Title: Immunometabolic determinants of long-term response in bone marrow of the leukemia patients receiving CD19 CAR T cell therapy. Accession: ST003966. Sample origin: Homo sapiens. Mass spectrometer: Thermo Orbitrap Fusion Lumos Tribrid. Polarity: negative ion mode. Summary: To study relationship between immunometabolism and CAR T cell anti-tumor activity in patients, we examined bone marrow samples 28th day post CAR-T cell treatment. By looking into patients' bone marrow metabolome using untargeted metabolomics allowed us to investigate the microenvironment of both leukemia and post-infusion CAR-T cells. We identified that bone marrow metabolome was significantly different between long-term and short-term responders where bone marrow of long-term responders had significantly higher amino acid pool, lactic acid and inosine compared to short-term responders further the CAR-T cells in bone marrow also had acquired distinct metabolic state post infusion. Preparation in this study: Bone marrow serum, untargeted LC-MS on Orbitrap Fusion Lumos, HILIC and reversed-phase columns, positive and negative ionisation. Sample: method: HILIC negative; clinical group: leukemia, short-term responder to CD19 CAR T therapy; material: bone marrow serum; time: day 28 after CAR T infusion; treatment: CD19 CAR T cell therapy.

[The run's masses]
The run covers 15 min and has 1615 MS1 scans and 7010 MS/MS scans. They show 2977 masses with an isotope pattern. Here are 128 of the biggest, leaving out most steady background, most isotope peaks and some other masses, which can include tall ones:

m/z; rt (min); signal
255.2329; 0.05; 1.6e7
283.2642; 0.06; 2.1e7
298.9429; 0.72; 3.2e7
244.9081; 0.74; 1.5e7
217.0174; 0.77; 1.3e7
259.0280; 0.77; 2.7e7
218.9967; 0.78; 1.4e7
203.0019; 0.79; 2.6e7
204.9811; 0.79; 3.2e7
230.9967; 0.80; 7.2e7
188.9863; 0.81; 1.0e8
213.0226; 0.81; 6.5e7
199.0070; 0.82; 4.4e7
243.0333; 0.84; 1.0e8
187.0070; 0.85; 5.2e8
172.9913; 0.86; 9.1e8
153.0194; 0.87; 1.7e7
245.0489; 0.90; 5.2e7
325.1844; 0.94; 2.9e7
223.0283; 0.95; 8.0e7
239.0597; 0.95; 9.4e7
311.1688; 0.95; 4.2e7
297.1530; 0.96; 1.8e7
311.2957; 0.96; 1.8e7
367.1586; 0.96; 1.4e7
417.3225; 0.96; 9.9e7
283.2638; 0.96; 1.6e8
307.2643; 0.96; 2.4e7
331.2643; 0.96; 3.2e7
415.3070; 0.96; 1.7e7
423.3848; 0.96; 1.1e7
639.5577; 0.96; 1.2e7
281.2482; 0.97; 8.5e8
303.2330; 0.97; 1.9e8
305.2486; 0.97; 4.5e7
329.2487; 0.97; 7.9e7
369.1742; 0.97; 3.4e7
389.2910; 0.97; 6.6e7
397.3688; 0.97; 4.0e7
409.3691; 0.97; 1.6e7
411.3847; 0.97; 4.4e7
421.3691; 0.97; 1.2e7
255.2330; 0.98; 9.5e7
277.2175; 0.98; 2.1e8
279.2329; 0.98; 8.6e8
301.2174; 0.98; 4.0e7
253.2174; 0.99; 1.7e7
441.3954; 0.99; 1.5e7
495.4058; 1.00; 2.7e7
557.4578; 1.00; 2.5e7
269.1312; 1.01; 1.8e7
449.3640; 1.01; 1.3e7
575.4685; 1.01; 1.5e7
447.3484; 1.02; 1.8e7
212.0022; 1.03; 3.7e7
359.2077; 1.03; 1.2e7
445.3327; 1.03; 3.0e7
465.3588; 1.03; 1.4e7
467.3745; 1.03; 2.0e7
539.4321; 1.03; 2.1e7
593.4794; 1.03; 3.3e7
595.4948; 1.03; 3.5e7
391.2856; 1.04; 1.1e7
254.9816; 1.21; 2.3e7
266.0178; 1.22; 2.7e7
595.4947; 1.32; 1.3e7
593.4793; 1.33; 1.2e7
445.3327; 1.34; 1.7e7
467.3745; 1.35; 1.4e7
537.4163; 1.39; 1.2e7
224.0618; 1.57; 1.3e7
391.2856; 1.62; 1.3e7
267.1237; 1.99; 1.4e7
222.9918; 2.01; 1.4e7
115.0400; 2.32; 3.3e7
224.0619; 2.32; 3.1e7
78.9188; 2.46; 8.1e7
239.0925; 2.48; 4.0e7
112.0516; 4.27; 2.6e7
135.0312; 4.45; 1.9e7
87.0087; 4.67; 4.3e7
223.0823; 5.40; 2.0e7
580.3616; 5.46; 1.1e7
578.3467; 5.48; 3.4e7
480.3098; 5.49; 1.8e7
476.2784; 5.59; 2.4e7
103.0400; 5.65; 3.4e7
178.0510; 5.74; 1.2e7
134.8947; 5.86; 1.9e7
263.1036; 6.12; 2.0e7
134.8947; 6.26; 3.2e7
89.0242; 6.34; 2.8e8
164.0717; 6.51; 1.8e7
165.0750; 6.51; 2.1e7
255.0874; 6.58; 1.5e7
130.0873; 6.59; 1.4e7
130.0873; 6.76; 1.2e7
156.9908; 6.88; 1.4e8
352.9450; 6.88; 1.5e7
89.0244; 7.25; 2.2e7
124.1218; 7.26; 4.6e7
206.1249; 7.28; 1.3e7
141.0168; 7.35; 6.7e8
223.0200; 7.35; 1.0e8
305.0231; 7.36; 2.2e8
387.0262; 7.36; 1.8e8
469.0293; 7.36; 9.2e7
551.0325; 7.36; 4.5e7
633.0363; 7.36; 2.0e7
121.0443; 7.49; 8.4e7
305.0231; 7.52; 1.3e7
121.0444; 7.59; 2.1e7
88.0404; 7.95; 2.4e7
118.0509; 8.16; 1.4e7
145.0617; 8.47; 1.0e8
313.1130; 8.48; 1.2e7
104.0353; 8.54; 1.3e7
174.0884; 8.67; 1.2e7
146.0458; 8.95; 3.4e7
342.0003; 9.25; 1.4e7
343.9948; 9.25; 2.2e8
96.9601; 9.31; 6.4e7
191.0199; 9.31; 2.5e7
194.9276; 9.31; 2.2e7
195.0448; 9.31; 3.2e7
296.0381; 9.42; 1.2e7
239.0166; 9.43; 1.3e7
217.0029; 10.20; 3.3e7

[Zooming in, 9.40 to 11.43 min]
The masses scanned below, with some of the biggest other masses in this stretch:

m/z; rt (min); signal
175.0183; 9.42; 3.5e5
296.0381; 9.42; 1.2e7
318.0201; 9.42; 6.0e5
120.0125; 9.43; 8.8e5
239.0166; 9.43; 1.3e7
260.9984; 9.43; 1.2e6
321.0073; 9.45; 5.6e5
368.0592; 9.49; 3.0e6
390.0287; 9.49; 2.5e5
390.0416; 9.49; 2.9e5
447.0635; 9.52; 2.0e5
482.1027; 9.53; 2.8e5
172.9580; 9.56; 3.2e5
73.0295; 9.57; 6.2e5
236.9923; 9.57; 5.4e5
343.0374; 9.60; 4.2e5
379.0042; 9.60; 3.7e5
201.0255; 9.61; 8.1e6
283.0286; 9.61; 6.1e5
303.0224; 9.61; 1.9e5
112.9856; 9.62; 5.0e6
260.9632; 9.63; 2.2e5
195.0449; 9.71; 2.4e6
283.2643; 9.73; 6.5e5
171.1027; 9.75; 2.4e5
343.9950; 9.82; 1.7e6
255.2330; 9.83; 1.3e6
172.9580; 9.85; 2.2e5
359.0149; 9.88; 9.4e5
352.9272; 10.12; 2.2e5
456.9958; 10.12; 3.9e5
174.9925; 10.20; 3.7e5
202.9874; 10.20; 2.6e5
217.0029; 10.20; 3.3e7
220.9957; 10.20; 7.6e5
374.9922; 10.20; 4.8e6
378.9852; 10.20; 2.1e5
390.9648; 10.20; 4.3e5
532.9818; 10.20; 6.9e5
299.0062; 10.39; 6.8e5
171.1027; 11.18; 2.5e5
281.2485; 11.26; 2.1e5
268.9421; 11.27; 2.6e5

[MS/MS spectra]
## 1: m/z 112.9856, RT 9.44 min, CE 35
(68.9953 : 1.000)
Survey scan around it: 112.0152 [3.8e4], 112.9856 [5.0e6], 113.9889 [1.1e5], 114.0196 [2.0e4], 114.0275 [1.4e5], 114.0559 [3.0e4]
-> [M-H]- of C2HF3O2, probably Trifluoroacetic acid, O=C(O)C(F)(F)F. Likely class: Carboxylic acids and derivatives.
Assigned peaks:
68.9953 = CF3-
Chance of each structure for C2HF3O2 [M-H]-:
Trifluoroacetic acid, O=C(O)C(F)(F)F 0.76
something else 0.24

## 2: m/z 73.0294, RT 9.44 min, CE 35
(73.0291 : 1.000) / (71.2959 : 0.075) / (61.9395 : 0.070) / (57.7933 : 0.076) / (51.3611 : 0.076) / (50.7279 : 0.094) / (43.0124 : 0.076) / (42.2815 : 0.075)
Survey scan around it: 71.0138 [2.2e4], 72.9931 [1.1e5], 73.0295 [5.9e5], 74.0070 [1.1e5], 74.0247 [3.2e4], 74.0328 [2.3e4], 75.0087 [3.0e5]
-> Composition C3H5O2-; not identified further. This scan alone may not settle the call.

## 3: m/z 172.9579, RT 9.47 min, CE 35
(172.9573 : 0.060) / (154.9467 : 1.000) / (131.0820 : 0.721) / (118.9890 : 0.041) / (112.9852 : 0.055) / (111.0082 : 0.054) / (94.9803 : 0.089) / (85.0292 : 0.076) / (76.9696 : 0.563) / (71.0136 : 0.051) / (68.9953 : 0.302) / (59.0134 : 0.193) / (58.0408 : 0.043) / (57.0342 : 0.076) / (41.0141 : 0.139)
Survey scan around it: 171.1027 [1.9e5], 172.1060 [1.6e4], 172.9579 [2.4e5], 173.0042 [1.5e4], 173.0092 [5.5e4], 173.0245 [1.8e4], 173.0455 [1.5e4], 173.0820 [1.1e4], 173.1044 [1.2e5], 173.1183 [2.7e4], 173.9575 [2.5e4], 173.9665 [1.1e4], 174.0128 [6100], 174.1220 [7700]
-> Precursor loses H2O to 154.9467. No confident formula. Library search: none. The spectrum may be mixed.

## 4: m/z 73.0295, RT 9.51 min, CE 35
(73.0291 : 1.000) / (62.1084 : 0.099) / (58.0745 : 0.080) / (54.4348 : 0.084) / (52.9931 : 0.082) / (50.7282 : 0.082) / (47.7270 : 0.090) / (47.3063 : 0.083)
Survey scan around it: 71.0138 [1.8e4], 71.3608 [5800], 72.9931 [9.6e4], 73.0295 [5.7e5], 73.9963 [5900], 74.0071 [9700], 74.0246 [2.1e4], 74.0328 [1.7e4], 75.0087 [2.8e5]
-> Composition C3H5O2-; not identified further. This scan alone may not settle the call.

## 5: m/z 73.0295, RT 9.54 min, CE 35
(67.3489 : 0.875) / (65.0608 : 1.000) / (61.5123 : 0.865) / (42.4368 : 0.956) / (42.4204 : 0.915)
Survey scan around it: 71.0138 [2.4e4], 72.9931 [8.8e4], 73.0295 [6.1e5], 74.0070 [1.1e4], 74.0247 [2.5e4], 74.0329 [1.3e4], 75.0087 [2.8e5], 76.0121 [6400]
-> Composition C3H5O2-; not identified further. This scan alone may not settle the call. Much of the strong signal is not assigned to this ion.

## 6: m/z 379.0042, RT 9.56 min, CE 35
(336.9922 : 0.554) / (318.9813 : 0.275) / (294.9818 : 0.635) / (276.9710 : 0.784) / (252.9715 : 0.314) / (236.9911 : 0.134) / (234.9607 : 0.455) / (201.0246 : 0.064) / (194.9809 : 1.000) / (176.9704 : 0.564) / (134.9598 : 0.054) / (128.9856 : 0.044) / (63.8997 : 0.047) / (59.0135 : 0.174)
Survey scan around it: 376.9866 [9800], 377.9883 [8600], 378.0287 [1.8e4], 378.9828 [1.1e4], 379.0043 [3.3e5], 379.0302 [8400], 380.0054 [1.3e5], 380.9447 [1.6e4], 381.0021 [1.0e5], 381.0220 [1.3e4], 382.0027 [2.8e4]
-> Likely inorganic or metal-containing ion.

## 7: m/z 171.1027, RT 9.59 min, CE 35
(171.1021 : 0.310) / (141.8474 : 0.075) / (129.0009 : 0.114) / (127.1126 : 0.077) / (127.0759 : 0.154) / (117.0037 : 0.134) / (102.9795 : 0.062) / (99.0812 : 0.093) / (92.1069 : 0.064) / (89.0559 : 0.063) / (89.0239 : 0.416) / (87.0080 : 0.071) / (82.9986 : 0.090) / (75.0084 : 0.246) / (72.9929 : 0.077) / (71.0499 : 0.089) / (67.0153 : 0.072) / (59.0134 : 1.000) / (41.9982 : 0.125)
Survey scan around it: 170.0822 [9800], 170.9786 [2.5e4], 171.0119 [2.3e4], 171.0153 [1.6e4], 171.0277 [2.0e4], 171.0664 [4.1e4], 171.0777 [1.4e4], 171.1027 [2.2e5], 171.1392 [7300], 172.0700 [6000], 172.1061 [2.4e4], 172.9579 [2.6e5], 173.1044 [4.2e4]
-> [M-H]- of C9H16O3; best candidate, uncertain: 3-Hexenyl lactate, CCC=CCCOC(=O)C(C)O.
Assigned peaks:
59.0134 = C2H3O2-
71.0499 = C4H7O-
72.9929 = C2HO3-
75.0084 = C2H3O3-
87.0080 = C3H3O3-
89.0239 = C3H5O3-
99.0812 = C6H11O-
127.0759 = C7H11O2-
127.1126 = C8H15O-
171.1021 = precursor
Chance of each structure for C9H16O3 [M-H]-:
3-Hexenyl lactate, CCC=CCCOC(=O)C(C)O 0.65
something else 0.35

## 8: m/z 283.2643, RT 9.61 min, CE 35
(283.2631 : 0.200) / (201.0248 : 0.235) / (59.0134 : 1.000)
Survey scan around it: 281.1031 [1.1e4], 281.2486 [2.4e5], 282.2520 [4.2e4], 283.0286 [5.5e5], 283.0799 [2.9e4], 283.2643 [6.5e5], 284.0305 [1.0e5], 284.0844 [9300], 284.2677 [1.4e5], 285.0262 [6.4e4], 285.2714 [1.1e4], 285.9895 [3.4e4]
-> Ion C18H35O2-, likely [M-H]- of C18H36O2; structure open.
Assigned peaks:
59.0134 = C2H3O2-
283.2631 = precursor
Chance of each structure for C18H36O2 [M-H]-:
stearic acid, CCCCCCCCCCCCCCCCCC(=O)O 0.21
Palmityl acetate, CCCCCCCCCCCCCCCCOC(C)=O 0.07
something else 0.72

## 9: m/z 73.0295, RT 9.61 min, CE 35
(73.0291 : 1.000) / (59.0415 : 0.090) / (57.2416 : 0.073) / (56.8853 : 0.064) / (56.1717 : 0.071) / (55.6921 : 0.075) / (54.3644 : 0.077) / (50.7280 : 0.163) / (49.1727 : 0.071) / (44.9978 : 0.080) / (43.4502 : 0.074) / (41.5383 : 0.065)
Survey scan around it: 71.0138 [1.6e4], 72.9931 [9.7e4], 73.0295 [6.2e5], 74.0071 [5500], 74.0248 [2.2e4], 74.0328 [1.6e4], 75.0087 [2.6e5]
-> Composition C3H5O2-; not identified further. This scan alone may not settle the call.

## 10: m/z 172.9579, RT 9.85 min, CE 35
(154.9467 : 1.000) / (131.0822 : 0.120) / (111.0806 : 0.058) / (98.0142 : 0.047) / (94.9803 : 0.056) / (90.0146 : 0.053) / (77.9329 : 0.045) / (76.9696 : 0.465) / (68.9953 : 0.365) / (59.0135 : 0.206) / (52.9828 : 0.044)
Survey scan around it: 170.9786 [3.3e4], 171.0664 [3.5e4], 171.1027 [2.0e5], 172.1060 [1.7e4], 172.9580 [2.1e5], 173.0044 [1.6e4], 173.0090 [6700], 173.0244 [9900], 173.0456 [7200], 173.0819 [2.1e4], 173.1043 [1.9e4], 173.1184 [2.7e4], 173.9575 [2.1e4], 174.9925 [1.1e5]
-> Likely inorganic or metal-containing ion.

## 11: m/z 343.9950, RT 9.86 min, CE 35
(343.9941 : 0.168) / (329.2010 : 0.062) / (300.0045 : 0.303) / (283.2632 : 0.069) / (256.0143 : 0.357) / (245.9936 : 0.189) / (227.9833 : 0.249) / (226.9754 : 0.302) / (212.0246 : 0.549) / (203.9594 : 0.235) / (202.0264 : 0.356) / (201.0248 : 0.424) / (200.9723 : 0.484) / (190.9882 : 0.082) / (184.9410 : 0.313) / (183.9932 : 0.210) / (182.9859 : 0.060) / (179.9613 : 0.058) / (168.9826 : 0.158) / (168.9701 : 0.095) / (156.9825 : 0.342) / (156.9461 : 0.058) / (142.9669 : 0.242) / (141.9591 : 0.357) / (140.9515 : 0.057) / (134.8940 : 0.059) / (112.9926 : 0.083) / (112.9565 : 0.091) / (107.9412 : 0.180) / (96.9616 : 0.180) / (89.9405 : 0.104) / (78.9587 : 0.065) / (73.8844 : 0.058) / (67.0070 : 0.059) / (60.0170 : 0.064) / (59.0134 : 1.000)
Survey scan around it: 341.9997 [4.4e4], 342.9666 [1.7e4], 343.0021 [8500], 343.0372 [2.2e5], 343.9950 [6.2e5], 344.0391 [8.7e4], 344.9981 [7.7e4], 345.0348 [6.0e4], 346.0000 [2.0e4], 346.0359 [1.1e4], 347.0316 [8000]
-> Likely inorganic or metal-containing ion. This scan alone may not settle the call.

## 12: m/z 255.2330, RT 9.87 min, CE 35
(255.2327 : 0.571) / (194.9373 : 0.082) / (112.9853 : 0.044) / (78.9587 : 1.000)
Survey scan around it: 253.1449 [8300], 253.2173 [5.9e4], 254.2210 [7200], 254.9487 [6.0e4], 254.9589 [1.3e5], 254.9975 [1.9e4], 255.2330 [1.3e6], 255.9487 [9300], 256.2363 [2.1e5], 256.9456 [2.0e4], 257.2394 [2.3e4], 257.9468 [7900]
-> Tentative composition C16H31O2-. Much of the strong signal is not assigned to this ion.

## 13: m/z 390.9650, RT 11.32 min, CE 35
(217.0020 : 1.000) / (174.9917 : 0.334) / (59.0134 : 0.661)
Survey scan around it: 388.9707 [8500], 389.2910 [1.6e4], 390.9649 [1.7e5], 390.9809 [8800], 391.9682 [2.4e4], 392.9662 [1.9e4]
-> Low-mass fragments fit 59.0134 C2H3O2-. Candidate ion formulas, none certain: C12H6Cl2FN4O6-, score 0.11. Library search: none.

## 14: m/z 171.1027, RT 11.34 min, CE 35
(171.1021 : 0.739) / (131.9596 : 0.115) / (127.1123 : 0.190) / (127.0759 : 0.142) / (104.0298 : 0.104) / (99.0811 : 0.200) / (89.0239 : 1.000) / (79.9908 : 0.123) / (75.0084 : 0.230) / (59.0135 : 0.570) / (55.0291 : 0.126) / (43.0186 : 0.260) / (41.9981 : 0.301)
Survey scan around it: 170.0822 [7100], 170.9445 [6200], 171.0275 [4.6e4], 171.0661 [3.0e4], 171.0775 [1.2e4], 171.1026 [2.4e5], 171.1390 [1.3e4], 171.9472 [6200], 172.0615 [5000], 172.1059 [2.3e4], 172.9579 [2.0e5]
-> [M-H]- of C9H16O3, probably 3-Hexenyl lactate, CCC=CCCOC(=O)C(C)O.
Assigned peaks:
43.0186 = C2H3O-
59.0135 = C2H3O2- acetate or sugar cross-ring ion
75.0084 = C2H3O3-
89.0239 = C3H5O3-
99.0811 = C6H11O- (piece *OCCC=CCC)
127.0759 = C7H11O2-
127.1123 = C8H15O-
171.1021 = precursor
Chance of each structure for C9H16O3 [M-H]-:
3-Hexenyl lactate, CCC=CCCOC(=O)C(C)O 0.70
something else 0.30

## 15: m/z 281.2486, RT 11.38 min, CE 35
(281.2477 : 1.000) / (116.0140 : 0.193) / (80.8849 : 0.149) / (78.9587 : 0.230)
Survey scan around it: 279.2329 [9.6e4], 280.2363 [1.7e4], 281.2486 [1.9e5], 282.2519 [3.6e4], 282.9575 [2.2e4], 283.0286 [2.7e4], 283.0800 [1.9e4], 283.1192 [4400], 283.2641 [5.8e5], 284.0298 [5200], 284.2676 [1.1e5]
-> Composition C18H33O2-; not identified further.

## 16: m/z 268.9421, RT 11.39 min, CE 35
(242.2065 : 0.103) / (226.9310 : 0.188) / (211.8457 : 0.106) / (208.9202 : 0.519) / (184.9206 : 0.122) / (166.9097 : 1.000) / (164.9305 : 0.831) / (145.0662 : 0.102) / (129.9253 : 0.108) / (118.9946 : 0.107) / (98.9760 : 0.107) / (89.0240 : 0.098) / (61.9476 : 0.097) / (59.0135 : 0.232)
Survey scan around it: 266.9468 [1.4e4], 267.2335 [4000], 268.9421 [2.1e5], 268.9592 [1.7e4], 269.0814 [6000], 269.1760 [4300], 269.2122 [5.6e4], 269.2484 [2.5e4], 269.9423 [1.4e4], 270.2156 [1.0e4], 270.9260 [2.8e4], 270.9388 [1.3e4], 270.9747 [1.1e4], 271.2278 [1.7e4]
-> Likely inorganic or metal-containing ion.

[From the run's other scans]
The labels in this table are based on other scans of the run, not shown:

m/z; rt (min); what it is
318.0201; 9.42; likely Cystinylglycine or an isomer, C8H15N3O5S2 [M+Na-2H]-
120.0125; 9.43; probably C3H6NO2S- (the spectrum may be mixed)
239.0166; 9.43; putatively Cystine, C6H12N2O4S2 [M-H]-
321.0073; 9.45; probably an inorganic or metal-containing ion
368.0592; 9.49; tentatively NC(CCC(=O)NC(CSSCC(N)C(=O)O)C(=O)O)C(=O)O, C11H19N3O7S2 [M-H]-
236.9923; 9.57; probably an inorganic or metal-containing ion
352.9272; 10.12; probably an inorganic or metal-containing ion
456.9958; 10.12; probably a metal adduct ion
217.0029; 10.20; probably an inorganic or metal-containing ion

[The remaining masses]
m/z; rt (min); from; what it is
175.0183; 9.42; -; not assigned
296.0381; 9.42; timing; probably [M-H]- of the molecule that gives 318.0201 (likely Cystinylglycine or an isomer)
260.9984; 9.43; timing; probably [M+Na-2H]- of the molecule that gives 239.0166 (putatively Cystine)
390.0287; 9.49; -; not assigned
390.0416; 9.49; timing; probably [M+Na-2H]- of the molecule that gives 368.0592 (tentatively NC(CCC(=O)NC(CSSCC(N)C(=O)O)C(=O)O)C(=O)O)
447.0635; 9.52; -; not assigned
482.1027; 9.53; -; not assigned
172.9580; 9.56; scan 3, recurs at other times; not assigned (perhaps background, or a peak's tail)
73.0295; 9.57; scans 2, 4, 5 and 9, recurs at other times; probably C3H5O2- (perhaps background, or a peak's tail)
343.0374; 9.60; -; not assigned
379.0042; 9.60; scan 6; probably an inorganic or metal-containing ion
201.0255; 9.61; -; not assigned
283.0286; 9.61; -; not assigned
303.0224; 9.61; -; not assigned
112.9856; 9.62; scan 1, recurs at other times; likely Trifluoroacetic acid, C2HF3O2 [M-H]-, usually a lab contaminant (perhaps background, or a peak's tail)
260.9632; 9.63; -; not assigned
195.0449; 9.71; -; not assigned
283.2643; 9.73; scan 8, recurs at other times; probably C18H36O2 [M-H]- (perhaps background, or a peak's tail)
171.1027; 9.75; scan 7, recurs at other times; tentatively 3-Hexenyl lactate, C9H16O3 [M-H]- (perhaps background, or a peak's tail)
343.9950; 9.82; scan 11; probably an inorganic or metal-containing ion
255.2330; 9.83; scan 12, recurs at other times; tentatively C16H31O2- (the spectrum may be mixed) (perhaps background, or a peak's tail)
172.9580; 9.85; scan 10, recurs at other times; probably an inorganic or metal-containing ion (perhaps background, or a peak's tail)
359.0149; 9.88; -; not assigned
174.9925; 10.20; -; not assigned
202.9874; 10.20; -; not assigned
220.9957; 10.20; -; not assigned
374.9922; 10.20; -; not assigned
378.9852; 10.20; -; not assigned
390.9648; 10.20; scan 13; not assigned
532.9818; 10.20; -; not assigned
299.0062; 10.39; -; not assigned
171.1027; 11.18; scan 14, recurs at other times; likely 3-Hexenyl lactate, C9H16O3 [M-H]- (perhaps background, or a peak's tail)
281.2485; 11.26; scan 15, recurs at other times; probably C18H33O2- (perhaps background, or a peak's tail)
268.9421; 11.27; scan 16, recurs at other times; probably an inorganic or metal-containing ion (perhaps background, or a peak's tail)

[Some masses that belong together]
- At 9.42 min, 2 masses probably come from one molecule, likely Cystinylglycine or an isomer (C8H15N3O5S2): 318.0201 [M+Na-2H]- and 296.0381 [M-H]-.
- At 9.43 min, 2 masses probably come from one molecule, putatively Cystine (C6H12N2O4S2): 239.0166 [M-H]- and 260.9984 [M+Na-2H]-.
- At 9.49 min, 2 masses probably come from one molecule, tentatively NC(CCC(=O)NC(CSSCC(N)C(=O)O)C(=O)O)C(=O)O (C11H19N3O7S2): 368.0592 [M-H]- and 390.0416 [M+Na-2H]-.